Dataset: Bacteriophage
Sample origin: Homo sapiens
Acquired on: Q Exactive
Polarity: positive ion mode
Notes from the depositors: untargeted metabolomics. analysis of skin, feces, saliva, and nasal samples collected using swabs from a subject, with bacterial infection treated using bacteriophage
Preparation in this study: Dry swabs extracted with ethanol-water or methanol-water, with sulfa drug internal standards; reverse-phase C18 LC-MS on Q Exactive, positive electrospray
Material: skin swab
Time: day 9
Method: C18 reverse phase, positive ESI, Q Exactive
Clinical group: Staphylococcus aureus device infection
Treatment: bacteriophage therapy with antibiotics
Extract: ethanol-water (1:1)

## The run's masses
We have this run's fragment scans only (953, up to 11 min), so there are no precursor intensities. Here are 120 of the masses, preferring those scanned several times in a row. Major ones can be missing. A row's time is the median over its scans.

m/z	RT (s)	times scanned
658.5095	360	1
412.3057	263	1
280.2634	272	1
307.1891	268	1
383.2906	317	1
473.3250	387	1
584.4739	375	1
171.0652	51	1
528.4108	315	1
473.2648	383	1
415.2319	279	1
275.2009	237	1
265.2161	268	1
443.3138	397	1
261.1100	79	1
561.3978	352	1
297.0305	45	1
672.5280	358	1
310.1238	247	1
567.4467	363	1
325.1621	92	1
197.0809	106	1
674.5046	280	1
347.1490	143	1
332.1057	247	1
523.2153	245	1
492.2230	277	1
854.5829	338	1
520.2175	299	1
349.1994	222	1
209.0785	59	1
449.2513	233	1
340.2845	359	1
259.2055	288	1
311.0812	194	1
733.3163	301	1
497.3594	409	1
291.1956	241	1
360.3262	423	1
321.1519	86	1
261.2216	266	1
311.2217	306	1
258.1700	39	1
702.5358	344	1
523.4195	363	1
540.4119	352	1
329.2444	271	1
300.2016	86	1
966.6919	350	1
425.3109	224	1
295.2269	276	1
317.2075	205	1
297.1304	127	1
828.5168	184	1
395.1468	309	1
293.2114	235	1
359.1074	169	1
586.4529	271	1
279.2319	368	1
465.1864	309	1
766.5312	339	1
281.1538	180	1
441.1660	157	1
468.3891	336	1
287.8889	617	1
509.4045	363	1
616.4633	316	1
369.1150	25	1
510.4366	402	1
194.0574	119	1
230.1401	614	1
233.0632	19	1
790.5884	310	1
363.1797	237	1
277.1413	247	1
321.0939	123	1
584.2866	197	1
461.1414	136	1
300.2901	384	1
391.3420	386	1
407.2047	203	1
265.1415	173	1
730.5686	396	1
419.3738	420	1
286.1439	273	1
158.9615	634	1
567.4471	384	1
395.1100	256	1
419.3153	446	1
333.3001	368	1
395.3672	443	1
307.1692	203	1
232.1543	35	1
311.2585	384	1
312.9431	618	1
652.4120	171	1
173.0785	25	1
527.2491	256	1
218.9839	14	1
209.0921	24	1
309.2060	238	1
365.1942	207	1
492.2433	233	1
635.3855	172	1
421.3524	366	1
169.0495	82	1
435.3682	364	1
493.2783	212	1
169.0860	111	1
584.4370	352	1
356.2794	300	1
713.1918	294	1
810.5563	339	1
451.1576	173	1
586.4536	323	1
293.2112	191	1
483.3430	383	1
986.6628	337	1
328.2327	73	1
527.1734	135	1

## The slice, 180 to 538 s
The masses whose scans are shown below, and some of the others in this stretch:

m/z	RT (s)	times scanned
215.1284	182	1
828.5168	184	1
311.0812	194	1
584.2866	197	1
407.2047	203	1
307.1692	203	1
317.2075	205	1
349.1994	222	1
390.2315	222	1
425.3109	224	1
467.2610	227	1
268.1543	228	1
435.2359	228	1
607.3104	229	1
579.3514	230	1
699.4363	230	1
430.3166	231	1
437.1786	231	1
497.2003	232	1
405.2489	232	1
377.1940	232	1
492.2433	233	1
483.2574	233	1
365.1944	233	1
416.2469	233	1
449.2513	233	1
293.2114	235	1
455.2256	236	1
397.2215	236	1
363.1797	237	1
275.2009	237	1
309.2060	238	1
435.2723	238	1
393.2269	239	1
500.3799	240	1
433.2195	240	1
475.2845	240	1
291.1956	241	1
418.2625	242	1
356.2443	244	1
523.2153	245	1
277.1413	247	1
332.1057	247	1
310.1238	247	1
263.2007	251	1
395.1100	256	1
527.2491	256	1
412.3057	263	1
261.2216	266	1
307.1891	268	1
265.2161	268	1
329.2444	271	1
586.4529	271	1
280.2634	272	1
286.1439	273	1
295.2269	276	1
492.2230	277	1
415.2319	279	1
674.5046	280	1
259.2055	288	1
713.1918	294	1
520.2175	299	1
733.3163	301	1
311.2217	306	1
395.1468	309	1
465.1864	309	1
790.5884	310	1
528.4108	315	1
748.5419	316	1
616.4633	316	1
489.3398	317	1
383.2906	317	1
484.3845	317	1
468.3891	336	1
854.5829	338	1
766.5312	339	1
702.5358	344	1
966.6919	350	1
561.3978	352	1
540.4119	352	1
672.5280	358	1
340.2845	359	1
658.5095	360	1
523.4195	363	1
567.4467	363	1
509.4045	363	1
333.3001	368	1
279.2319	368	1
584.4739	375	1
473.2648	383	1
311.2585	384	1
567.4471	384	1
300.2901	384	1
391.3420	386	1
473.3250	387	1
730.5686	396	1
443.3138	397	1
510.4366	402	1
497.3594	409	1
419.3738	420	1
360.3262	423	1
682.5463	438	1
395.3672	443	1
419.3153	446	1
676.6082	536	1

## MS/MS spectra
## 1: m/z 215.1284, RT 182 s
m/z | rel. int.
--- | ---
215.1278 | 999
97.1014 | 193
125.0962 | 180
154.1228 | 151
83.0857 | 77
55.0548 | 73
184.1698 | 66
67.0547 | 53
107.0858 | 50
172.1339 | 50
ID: Tentative composition C11H19O4+.
Peak formulas, by exact mass:
  215.1278 = precursor
  125.0962 = C8H13O+ loss of C3H6O3
  107.0858 = C8H11+
  97.1014 = C7H13+
  83.0857 = C6H11+
  67.0547 = C5H7+
  55.0548 = C4H7+
Structure candidates, most likely first:
  Ethylene azelate, O=C1CCCCCCCC(=O)OCCO1 as [M+H]+ 0.09
  9-(2-hydroxyethoxy)-9-oxononanoic acid, O=C(O)CCCCCCCC(=O)OCCO as [M+H-H2O]+ (in silico) 0.05
  something else 0.86

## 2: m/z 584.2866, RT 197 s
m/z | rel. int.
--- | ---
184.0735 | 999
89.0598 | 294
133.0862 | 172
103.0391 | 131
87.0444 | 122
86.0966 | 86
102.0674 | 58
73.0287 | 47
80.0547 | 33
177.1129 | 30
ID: Fragments with one fitting formula: 133.0862 C6H13O3+, 103.0391 C4H7O3+, 89.0598 C4H9O2+, 87.0444 C4H7O2+, 86.0966 C5H12N+. Possible markers: 133.0862 (polyethylene glycol unit), 89.0598 (polyethylene glycol unit). Formula candidates: C32H42NO9+ 0.38; C27H47NNaO9S+ 0.15. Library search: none.

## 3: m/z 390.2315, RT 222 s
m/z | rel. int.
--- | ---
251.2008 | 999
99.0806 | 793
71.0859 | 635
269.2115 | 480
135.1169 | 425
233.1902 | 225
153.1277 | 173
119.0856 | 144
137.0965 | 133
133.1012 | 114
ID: Ion formula C19H36NO5S+; adduct and structure open.
Peak formulas, by exact mass:
  269.2115 = C16H29O3+
  251.2008 = C16H27O2+
  233.1902 = C16H25O+
  153.1277 = C10H17O+
  137.0965 = C9H13O+
  135.1169 = C10H15+
  133.1012 = C10H13+
  119.0856 = C9H11+
  99.0806 = C6H11O+
  71.0859 = C5H11+

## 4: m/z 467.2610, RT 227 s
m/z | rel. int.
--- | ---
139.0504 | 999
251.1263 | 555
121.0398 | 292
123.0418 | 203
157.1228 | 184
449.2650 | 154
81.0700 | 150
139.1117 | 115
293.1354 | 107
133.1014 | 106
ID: Tentative composition C23H40NaO8+.
Peak formulas, by exact mass:
  293.1354 = C14H22NaO5+
  251.1263 = C12H20NaO4+
  157.1228 = C9H17O2+
  139.1117 = C9H15O+
  133.1014 = C10H13+
  123.0418 = C5H8NaO2+
  81.0700 = C6H9+

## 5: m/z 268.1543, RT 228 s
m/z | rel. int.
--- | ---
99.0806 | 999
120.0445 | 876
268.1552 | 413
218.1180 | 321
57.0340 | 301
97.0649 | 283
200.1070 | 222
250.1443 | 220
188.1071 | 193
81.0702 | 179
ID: Likely formula C14H21NO4 ([M+H]+, ion C14H22NO4+). Class: Benzene and substituted derivatives.
Peak formulas, by exact mass:
  268.1552 = precursor
  250.1443 = C14H20NO3+ loss of H2O
  218.1180 = C13H16NO2+
  200.1070 = C13H14NO+
  188.1071 = C12H14NO+
  120.0445 = C7H6NO+
  99.0806 = C6H11O+
  97.0649 = C6H9O+
  81.0702 = C6H9+
  57.0340 = C3H5O+

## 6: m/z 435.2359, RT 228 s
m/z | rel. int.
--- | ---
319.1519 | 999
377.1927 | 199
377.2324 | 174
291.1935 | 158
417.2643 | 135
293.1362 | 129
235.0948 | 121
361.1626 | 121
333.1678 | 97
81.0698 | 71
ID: Tentative composition C22H36NaO7+.
Peak formulas, by exact mass:
  377.2324 = C22H33O5+
  377.1927 = C19H30NaO6+ loss of C3H6O
  361.1626 = C18H26NaO6+ loss of C4H10O
  333.1678 = C17H26NaO5+
  319.1519 = C16H24NaO5+
  293.1362 = C14H22NaO5+
  291.1935 = C16H28NaO3+
  235.0948 = C11H16NaO4+
  81.0698 = C6H9+

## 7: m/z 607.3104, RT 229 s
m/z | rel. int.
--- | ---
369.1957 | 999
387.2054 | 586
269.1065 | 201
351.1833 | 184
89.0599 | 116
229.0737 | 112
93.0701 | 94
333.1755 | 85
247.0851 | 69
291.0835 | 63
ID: Tentative composition C33H43N4O7+. This scan alone may not settle the call.
Peak formulas, by exact mass:
  387.2054 = C22H29NO5+•
  369.1957 = C25H25N2O+
  351.1833 = C22H25NO3+•
  229.0737 = C13H11NO3+•
  93.0701 = C7H9+

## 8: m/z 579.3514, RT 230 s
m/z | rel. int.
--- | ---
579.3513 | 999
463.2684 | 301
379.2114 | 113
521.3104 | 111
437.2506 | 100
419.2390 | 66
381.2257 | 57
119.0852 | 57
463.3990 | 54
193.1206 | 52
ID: Fragments with one fitting formula: 119.0852 C9H11+. Formula candidates: C30H52NaO9+ 0.09. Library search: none.

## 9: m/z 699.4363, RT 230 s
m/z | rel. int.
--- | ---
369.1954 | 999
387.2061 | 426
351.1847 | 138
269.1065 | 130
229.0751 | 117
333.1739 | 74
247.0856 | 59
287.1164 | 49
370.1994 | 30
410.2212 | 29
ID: Formula candidates: C39H65NaO7P+ 0.22. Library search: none.

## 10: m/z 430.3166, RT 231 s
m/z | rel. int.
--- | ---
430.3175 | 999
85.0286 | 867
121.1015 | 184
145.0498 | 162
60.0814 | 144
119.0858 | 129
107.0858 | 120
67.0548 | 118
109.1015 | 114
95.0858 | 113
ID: [M+H]+ of CAR 16:1;O2, C23H43NO6 (rule-based lipid annotation). The places of the oxygens and of any double bond are not determined.
Peak formulas, by exact mass:
  430.3175 = precursor
  145.0498 = C6H9O4+
  121.1015 = C9H13+
  119.0858 = C9H11+
  109.1015 = C8H13+
  107.0858 = C8H11+
  95.0858 = C7H11+
  85.0286 = C4H5O2+
  67.0548 = C5H7+
  60.0814 = C3H10N+

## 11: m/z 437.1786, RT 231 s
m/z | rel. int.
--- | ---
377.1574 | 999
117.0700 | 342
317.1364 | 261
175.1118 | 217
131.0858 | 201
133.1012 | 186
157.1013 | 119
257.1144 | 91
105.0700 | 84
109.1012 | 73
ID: Losses from the precursor: C2H4O2 to 377.1574. Fragments with one fitting formula: 157.1013 C12H13+, 133.1012 C10H13+, 131.0858 C10H11+, 117.0700 C9H9+, 109.1012 C8H13+, 105.0700 C8H9+. Formula candidates: C15H34O12P+ 0.23; C20H30NaO9+ 0.15. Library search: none.

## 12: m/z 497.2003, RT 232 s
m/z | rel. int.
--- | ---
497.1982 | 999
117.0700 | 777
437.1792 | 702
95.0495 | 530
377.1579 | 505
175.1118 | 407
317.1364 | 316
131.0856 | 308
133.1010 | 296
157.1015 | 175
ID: Likely formula C22H34O11 ([M+Na]+, ion C22H34NaO11+).
Peak formulas, by exact mass:
  497.1982 = precursor
  437.1792 = C20H30NaO9+ loss of C2H4O2
  377.1579 = C18H26NaO7+
  317.1364 = C16H22NaO5+
  175.1118 = C12H15O+
  157.1015 = C12H13+
  133.1010 = C10H13+
  131.0856 = C10H11+
  117.0700 = C9H9+
  95.0495 = C6H7O+

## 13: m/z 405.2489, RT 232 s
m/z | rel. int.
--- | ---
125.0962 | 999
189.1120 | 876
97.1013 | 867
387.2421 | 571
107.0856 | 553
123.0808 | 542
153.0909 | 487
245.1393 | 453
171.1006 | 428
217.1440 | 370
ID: Tentative composition C20H37O8+.
Peak formulas, by exact mass:
  245.1393 = C12H21O5+
  217.1440 = C11H21O4+
  189.1120 = C9H17O4+
  153.0909 = C9H13O2+
  125.0962 = C8H13O+
  123.0808 = C8H11O+
  107.0856 = C8H11+
  97.1013 = C7H13+

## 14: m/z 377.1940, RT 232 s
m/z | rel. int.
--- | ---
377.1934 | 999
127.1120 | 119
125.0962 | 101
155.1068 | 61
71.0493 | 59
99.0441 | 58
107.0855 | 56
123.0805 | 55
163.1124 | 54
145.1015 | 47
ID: Tentative composition C19H30NaO6+. This ion alone may not settle the call.
Peak formulas, by exact mass:
  377.1934 = precursor
  163.1124 = C11H15O+
  155.1068 = C9H15O2+
  145.1015 = C11H13+
  127.1120 = C8H15O+
  125.0962 = C8H13O+
  123.0805 = C8H11O+
  107.0855 = C8H11+
  99.0441 = C5H7O2+
  71.0493 = C4H7O+

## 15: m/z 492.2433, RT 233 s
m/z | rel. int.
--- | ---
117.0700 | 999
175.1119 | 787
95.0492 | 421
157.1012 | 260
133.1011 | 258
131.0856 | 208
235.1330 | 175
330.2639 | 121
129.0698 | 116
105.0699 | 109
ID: Elutes with scan 12, and together they fit one molecule, C22H34O11, as [M+Na]+ there and [M+NH4]+ here. So this ion is probably C22H38NO11+.
Peak formulas, by exact mass:
  330.2639 = C18H36NO4+
  235.1330 = C14H19O3+
  175.1119 = C12H15O+
  157.1012 = C12H13+
  133.1011 = C10H13+
  131.0856 = C10H11+
  129.0698 = C10H9+
  117.0700 = C9H9+
  105.0699 = C8H9+
  95.0492 = C6H7O+

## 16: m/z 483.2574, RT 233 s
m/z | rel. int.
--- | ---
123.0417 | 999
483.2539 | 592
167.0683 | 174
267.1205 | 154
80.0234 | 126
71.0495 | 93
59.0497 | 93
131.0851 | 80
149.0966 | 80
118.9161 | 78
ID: Fragments with one fitting formula: 149.0966 C10H13O+, 131.0851 C10H11+, 71.0495 C4H7O+, 59.0497 C3H7O+. No formula scored well. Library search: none.

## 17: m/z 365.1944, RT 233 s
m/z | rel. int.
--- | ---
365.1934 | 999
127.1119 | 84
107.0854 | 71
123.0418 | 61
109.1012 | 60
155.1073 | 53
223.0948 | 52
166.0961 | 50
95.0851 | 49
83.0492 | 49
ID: Likely formula C18H30O6 ([M+Na]+, ion C18H30NaO6+). This scan alone may not settle the call.
Peak formulas, by exact mass:
  365.1934 = precursor
  223.0948 = C10H16NaO4+
  155.1073 = C9H15O2+
  127.1119 = C8H15O+
  123.0418 = C5H8NaO2+
  109.1012 = C8H13+
  107.0854 = C8H11+
  95.0851 = C7H11+
  83.0492 = C5H7O+

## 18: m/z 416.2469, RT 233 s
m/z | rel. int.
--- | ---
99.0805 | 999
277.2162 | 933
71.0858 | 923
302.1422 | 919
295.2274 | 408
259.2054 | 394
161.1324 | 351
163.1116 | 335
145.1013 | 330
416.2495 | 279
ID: Likely formula C21H37NO5S ([M+H]+, ion C21H38NO5S+).
Peak formulas, by exact mass:
  416.2495 = precursor
  302.1422 = C14H24NO4S+
  295.2274 = C18H31O3+
  277.2162 = C18H29O2+
  259.2054 = C18H27O+
  163.1116 = C11H15O+
  161.1324 = C12H17+
  145.1013 = C11H13+
  99.0805 = C6H11O+
  71.0858 = C5H11+
Structure candidates for C21H37NO5S [M+H]+, most likely first:
  CCCCCC(=O)CC(C=CCCCCCCCC(=O)O)SCC(N)C(=O)O (in silico) 0.07
  CCCCCC(O)C(C=C=CCCCCCCCC(=O)O)SCC(N)C(=O)O (in silico) 0.03
  something else 0.90

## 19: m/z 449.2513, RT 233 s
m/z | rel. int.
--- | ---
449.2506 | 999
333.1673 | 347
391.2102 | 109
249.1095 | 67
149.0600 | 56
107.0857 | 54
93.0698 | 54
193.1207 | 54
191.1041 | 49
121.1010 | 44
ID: Likely formula C23H38O7 ([M+Na]+, ion C23H38NaO7+).
Peak formulas, by exact mass:
  449.2506 = precursor
  391.2102 = C20H32NaO6+ loss of C3H6O
  333.1673 = C17H26NaO5+
  249.1095 = C12H18NaO4+
  193.1207 = C10H18NaO2+
  191.1041 = C10H16NaO2+
  149.0600 = C9H9O2+
  121.1010 = C9H13+
  107.0857 = C8H11+
  93.0698 = C7H9+

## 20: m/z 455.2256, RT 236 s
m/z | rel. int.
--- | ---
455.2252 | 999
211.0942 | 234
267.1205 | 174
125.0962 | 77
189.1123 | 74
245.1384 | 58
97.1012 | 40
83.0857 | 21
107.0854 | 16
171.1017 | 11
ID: Tentative composition C21H36NaO9+.
Peak formulas, by exact mass:
  455.2252 = precursor
  267.1205 = C12H20NaO5+
  245.1384 = C12H21O5+
  211.0942 = C9H16NaO4+
  189.1123 = C9H17O4+
  171.1017 = C9H15O3+
  125.0962 = C8H13O+
  107.0854 = C8H11+
  97.1012 = C7H13+
  83.0857 = C6H11+

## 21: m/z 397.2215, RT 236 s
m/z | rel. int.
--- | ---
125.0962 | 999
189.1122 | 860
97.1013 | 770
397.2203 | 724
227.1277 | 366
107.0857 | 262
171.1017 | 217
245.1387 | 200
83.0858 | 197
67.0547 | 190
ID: Tentative composition C21H33O7+. This ion alone may not settle the call.
Peak formulas, by exact mass:
  397.2203 = precursor
  245.1387 = C12H21O5+
  227.1277 = C12H19O4+
  189.1122 = C9H17O4+
  171.1017 = C9H15O3+
  125.0962 = C8H13O+
  107.0857 = C8H11+
  97.1013 = C7H13+
  83.0858 = C6H11+
  67.0547 = C5H7+

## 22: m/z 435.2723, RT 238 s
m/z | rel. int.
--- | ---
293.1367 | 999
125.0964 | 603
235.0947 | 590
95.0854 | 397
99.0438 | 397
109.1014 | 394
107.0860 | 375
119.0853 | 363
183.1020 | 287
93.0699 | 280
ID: Fragments with one fitting formula: 125.0964 C8H13O+, 119.0853 C9H11+, 109.1014 C8H13+, 107.0860 C8H11+, 99.0438 C5H7O2+, 95.0854 C7H11+, 93.0699 C7H9+. Formula candidates: C23H40NaO6+ 0.11. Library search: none.

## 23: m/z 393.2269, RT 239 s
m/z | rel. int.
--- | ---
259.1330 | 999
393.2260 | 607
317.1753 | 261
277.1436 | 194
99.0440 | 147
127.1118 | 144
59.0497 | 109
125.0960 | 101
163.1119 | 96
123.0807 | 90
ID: Formula only (level 4): ion C22H33O6+; adduct uncertain.
Peak formulas, by exact mass:
  393.2260 = precursor
  317.1753 = C19H25O4+ loss of C3H8O2
  277.1436 = C16H21O4+
  259.1330 = C16H19O3+
  163.1119 = C11H15O+
  127.1118 = C8H15O+
  125.0960 = C8H13O+
  123.0807 = C8H11O+
  99.0440 = C5H7O2+
  59.0497 = C3H7O+

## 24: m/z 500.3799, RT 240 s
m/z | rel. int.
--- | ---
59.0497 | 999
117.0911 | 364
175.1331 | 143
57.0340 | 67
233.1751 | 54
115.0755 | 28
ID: [M+NH4]+ of C24H50O9, probably PPG (8), CC(O)COC(C)COC(C)COC(C)COC(C)COC(C)COC(C)COC(C)CO. Class: Organooxygen compounds.
Peak formulas, by exact mass:
  233.1751 = C12H25O4+
  175.1331 = C9H19O3+
  117.0911 = C6H13O2+
  59.0497 = C3H7O+
  57.0340 = C3H5O+
Structure candidates for C24H50O9 [M+NH4]+, most likely first:
  PPG (8), CC(O)COC(C)COC(C)COC(C)COC(C)COC(C)COC(C)COC(C)CO 0.72
  CC(O)COC(C)COC(C)COC(C)COCC(C)OCC(C)OCC(C)OCC(C)O 0.06
  something else 0.22

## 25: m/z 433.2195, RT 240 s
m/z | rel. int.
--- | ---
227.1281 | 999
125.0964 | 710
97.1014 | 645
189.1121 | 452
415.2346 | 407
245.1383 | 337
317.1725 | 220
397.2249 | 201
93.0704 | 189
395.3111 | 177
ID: Fragments with one fitting formula: 125.0964 C8H13O+, 97.1014 C7H13+, 93.0704 C7H9+. Formula candidates: C22H34NaO7+ 0.10. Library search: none.

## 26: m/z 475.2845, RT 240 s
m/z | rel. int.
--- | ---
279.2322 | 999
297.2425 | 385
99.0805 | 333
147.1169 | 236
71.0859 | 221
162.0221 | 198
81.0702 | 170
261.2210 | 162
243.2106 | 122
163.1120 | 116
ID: Formula candidates: C31H39O4+ 0.74. Assuming C31H39O4+: fragment formulas: 279.2322 C18H31O2+, 261.2210 C18H29O+, 243.2106 C18H27+, 163.1120 C11H15O+, 147.1169 C11H15+, 99.0805 C6H11O+, 81.0702 C6H9+, 71.0859 C5H11+. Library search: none.

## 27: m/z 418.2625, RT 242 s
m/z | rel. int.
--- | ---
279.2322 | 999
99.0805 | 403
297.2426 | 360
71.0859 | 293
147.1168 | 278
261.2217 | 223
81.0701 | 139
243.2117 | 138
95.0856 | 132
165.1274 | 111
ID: Ion formula C21H40NO5S+; adduct and structure open. Class: Fatty Acyls.
Peak formulas, by exact mass:
  297.2426 = C18H33O3+
  279.2322 = C18H31O2+
  261.2217 = C18H29O+
  243.2117 = C18H27+
  165.1274 = C11H17O+
  147.1168 = C11H15+
  99.0805 = C6H11O+
  95.0856 = C7H11+
  81.0701 = C6H9+
  71.0859 = C5H11+

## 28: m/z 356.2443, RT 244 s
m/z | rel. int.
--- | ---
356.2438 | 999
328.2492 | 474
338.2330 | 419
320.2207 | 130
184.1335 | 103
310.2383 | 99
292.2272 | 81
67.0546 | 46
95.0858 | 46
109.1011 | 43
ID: Ion formula C19H34NO5+; adduct and structure open.
Peak formulas, by exact mass:
  356.2438 = precursor
  338.2330 = C19H32NO4+ loss of H2O
  328.2492 = C18H34NO4+ loss of CO
  310.2383 = C18H32NO3+ loss of CH2O2
  292.2272 = C18H30NO2+ loss of CH2O2 + H2O
  184.1335 = C10H18NO2+
  109.1011 = C8H13+
  95.0858 = C7H11+
  67.0546 = C5H7+

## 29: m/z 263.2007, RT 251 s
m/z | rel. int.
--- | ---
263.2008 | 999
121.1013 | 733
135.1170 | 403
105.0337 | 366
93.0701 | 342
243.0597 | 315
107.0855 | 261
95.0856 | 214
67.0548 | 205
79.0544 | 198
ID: Ion formula C17H27O2+; adduct and structure open.
Peak formulas, by exact mass:
  263.2008 = precursor
  135.1170 = C10H15+
  121.1013 = C9H13+
  107.0855 = C8H11+
  105.0337 = C7H5O+
  95.0856 = C7H11+
  93.0701 = C7H9+
  79.0544 = C6H7+
  67.0548 = C5H7+

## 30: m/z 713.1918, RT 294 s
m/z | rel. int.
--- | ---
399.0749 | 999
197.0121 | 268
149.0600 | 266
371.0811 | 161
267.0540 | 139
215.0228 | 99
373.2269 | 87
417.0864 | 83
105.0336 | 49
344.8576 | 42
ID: Formula candidates: C40H35NaO9P+ 0.09. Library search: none.

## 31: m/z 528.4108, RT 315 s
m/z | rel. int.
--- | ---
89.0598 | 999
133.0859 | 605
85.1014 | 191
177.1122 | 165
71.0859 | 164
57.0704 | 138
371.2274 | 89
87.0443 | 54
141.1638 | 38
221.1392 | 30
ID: [M+NH4]+ of C26H54O9; probably CCCCCCCCCCOCCOCCOCCOCCOCCOCCOCCOCCO or a near isomer. Class: Organooxygen compounds.
Peak formulas, by exact mass:
  371.2274 = C16H35O9+
  177.1122 = C8H17O4+
  133.0859 = C6H13O3+
  89.0598 = C4H9O2+
  87.0443 = C4H7O2+
  85.1014 = C6H13+
  71.0859 = C5H11+
  57.0704 = C4H9+

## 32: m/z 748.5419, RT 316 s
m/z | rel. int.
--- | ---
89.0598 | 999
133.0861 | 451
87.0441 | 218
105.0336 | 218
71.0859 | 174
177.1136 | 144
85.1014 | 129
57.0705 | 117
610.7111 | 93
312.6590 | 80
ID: [M+NH4]+ of C36H74O14; a weak lead is CCCCCCCCCCOCCOCCOCCOCCOCCOCCOCCOCCOCCOCCOCCOCCOCCO or something close to it.
Peak formulas, by exact mass:
  133.0861 = C6H13O3+
  105.0336 = C7H5O+
  89.0598 = C4H9O2+
  87.0441 = C4H7O2+
  85.1014 = C6H13+
  71.0859 = C5H11+
  57.0705 = C4H9+

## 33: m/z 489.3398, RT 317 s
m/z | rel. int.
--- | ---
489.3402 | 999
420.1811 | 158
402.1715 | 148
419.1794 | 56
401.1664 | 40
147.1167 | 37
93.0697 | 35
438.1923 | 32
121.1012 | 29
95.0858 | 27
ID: Ion formula C24H50NaO8+; adduct and structure open. This ion alone may not settle the call.

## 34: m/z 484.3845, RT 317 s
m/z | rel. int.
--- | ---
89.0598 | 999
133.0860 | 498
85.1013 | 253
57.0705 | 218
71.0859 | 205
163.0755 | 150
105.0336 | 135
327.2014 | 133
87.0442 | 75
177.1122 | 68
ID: [M+NH4]+ of C24H50O8; a weak lead is CCCCCCCCCCOCCOCCOCCOCCOCCOCCOCCO or something close to it.
Peak formulas, by exact mass:
  327.2014 = C14H31O8+
  177.1122 = C8H17O4+
  163.0755 = C10H11O2+
  133.0860 = C6H13O3+
  105.0336 = C7H5O+
  89.0598 = C4H9O2+
  87.0442 = C4H7O2+
  85.1013 = C6H13+
  71.0859 = C5H11+
  57.0705 = C4H9+

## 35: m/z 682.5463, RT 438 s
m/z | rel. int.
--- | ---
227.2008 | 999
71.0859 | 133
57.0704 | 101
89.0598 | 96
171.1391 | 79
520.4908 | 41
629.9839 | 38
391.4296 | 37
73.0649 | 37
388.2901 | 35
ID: Fragments with one fitting formula: 89.0598 C4H9O2+, 71.0859 C5H11+, 57.0704 C4H9+. No formula scored well. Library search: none.

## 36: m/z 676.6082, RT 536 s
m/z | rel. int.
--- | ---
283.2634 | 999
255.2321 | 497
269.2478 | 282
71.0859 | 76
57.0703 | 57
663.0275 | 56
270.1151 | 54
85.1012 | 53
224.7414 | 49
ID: Formula candidates: C39H82NO7+ 0.87. Assuming C39H82NO7+: fragment formulas: 283.2634 C18H35O2+, 269.2478 C17H33O2+, 255.2321 C16H31O2+, 85.1012 C6H13+, 71.0859 C5H11+, 57.0703 C4H9+. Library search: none.

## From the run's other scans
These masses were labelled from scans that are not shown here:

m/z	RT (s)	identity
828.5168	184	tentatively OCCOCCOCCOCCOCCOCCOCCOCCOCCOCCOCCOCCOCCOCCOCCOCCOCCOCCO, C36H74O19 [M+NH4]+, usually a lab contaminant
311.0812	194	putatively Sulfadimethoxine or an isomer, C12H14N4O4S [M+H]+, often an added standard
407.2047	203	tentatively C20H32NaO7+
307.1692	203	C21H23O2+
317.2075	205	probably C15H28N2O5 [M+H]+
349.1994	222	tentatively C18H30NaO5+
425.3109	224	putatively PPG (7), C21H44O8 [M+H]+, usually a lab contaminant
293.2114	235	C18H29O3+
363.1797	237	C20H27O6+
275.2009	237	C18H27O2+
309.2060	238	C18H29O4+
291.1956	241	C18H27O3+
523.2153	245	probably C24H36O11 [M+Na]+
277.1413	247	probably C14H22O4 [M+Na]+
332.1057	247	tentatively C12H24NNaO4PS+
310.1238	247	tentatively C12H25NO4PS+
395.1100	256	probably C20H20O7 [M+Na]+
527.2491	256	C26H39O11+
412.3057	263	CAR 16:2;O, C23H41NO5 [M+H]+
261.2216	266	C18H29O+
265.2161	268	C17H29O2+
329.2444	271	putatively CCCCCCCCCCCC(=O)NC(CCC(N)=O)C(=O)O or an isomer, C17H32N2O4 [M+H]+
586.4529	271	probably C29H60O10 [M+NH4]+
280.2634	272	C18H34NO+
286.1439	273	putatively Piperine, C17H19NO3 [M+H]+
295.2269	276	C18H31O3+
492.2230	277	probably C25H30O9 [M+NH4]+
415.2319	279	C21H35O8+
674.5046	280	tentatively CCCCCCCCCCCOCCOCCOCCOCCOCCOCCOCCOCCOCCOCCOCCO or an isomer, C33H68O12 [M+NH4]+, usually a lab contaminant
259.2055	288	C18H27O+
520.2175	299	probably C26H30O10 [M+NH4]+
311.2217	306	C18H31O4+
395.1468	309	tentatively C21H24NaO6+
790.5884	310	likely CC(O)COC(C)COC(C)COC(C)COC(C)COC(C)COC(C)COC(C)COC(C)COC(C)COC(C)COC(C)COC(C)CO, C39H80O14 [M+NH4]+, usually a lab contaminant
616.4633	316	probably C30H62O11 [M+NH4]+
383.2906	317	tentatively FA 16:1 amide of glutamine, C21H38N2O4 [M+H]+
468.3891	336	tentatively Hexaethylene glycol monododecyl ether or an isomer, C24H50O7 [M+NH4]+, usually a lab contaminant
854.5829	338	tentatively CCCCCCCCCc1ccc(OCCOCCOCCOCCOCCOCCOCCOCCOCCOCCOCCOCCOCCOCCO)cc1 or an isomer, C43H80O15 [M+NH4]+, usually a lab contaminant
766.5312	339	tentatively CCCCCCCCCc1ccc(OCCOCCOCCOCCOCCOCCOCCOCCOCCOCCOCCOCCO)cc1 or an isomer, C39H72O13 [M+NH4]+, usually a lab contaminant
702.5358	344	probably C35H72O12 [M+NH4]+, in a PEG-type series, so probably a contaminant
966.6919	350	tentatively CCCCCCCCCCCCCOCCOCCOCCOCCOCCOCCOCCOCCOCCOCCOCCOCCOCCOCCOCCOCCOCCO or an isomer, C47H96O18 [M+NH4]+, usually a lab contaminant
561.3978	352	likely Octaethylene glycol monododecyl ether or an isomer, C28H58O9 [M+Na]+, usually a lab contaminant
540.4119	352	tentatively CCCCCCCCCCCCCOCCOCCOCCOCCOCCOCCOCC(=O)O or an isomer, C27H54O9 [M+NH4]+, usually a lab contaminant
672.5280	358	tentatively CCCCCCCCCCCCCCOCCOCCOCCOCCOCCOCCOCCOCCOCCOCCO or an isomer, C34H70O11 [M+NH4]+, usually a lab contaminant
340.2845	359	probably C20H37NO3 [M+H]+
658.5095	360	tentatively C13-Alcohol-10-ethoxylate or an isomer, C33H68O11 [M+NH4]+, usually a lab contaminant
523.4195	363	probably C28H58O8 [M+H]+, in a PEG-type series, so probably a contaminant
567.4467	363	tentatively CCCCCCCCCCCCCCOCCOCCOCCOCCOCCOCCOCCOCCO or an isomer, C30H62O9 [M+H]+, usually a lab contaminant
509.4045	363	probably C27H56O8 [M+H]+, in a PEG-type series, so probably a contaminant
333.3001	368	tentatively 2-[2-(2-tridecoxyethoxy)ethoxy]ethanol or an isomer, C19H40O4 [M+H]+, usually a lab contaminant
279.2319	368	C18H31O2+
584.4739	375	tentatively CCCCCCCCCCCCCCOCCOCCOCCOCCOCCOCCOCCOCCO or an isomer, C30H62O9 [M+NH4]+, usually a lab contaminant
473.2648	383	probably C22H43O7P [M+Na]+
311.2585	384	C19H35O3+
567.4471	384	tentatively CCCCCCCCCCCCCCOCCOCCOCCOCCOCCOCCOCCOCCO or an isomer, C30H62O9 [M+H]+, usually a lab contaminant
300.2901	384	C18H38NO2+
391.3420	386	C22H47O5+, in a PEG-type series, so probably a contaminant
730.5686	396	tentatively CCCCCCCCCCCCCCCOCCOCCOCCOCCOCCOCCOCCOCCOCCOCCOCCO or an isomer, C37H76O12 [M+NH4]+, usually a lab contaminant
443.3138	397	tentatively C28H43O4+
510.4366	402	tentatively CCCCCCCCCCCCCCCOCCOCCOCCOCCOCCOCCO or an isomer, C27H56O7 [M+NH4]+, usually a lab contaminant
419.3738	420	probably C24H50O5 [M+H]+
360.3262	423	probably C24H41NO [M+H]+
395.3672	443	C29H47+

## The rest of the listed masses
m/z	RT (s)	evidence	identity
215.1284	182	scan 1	tentatively C11H19O4+
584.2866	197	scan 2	unassigned
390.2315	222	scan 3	C19H36NO5S+
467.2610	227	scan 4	tentatively C23H40NaO8+
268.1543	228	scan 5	probably C14H21NO4 [M+H]+
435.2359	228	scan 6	tentatively C22H36NaO7+
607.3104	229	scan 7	tentatively C33H43N4O7+
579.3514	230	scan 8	unassigned
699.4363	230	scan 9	unassigned
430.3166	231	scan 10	CAR 16:1;O2, C23H43NO6 [M+H]+
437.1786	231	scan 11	unassigned
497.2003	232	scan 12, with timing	probably [M+Na]+ of the molecule that gives 492.2433 (C22H34O11)
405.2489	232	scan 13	tentatively C20H37O8+
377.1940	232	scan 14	tentatively C19H30NaO6+
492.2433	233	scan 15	probably C22H34O11 [M+NH4]+
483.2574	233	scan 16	unassigned
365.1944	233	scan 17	probably C18H30O6 [M+Na]+
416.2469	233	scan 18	probably C21H37NO5S [M+H]+
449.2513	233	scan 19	probably C23H38O7 [M+Na]+
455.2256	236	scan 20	tentatively C21H36NaO9+
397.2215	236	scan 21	tentatively C21H33O7+
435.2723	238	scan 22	unassigned
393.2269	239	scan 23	C22H33O6+
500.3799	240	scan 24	likely PPG (8), C24H50O9 [M+NH4]+, usually a lab contaminant
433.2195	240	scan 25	unassigned
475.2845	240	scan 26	unassigned
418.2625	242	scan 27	C21H40NO5S+
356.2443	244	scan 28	C19H34NO5+
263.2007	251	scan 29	C17H27O2+
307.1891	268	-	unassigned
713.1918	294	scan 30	unassigned
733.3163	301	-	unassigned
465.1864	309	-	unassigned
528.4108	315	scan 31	likely CCCCCCCCCCOCCOCCOCCOCCOCCOCCOCCOCCO or an isomer, C26H54O9 [M+NH4]+, usually a lab contaminant
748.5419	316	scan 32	tentatively CCCCCCCCCCOCCOCCOCCOCCOCCOCCOCCOCCOCCOCCOCCOCCOCCO or an isomer, C36H74O14 [M+NH4]+, usually a lab contaminant
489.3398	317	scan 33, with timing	probably [M+Na]+ of the molecule that gives 484.3845 (tentatively CCCCCCCCCCOCCOCCOCCOCCOCCOCCOCCO or an isomer), usually a lab contaminant
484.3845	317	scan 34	tentatively CCCCCCCCCCOCCOCCOCCOCCOCCOCCOCCO or an isomer, C24H50O8 [M+NH4]+, usually a lab contaminant
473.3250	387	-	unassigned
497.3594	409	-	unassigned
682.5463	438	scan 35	unassigned
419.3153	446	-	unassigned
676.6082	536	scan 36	unassigned

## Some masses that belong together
- At 233 s, 2 masses probably come from one molecule, C22H34O11: 492.2433 [M+NH4]+ and 497.2003 [M+Na]+.
- At 317 s, 2 masses probably come from one molecule, tentatively CCCCCCCCCCOCCOCCOCCOCCOCCOCCOCCO or an isomer (C24H50O8), usually a lab contaminant: 484.3845 [M+NH4]+ and 489.3398 [M+Na]+.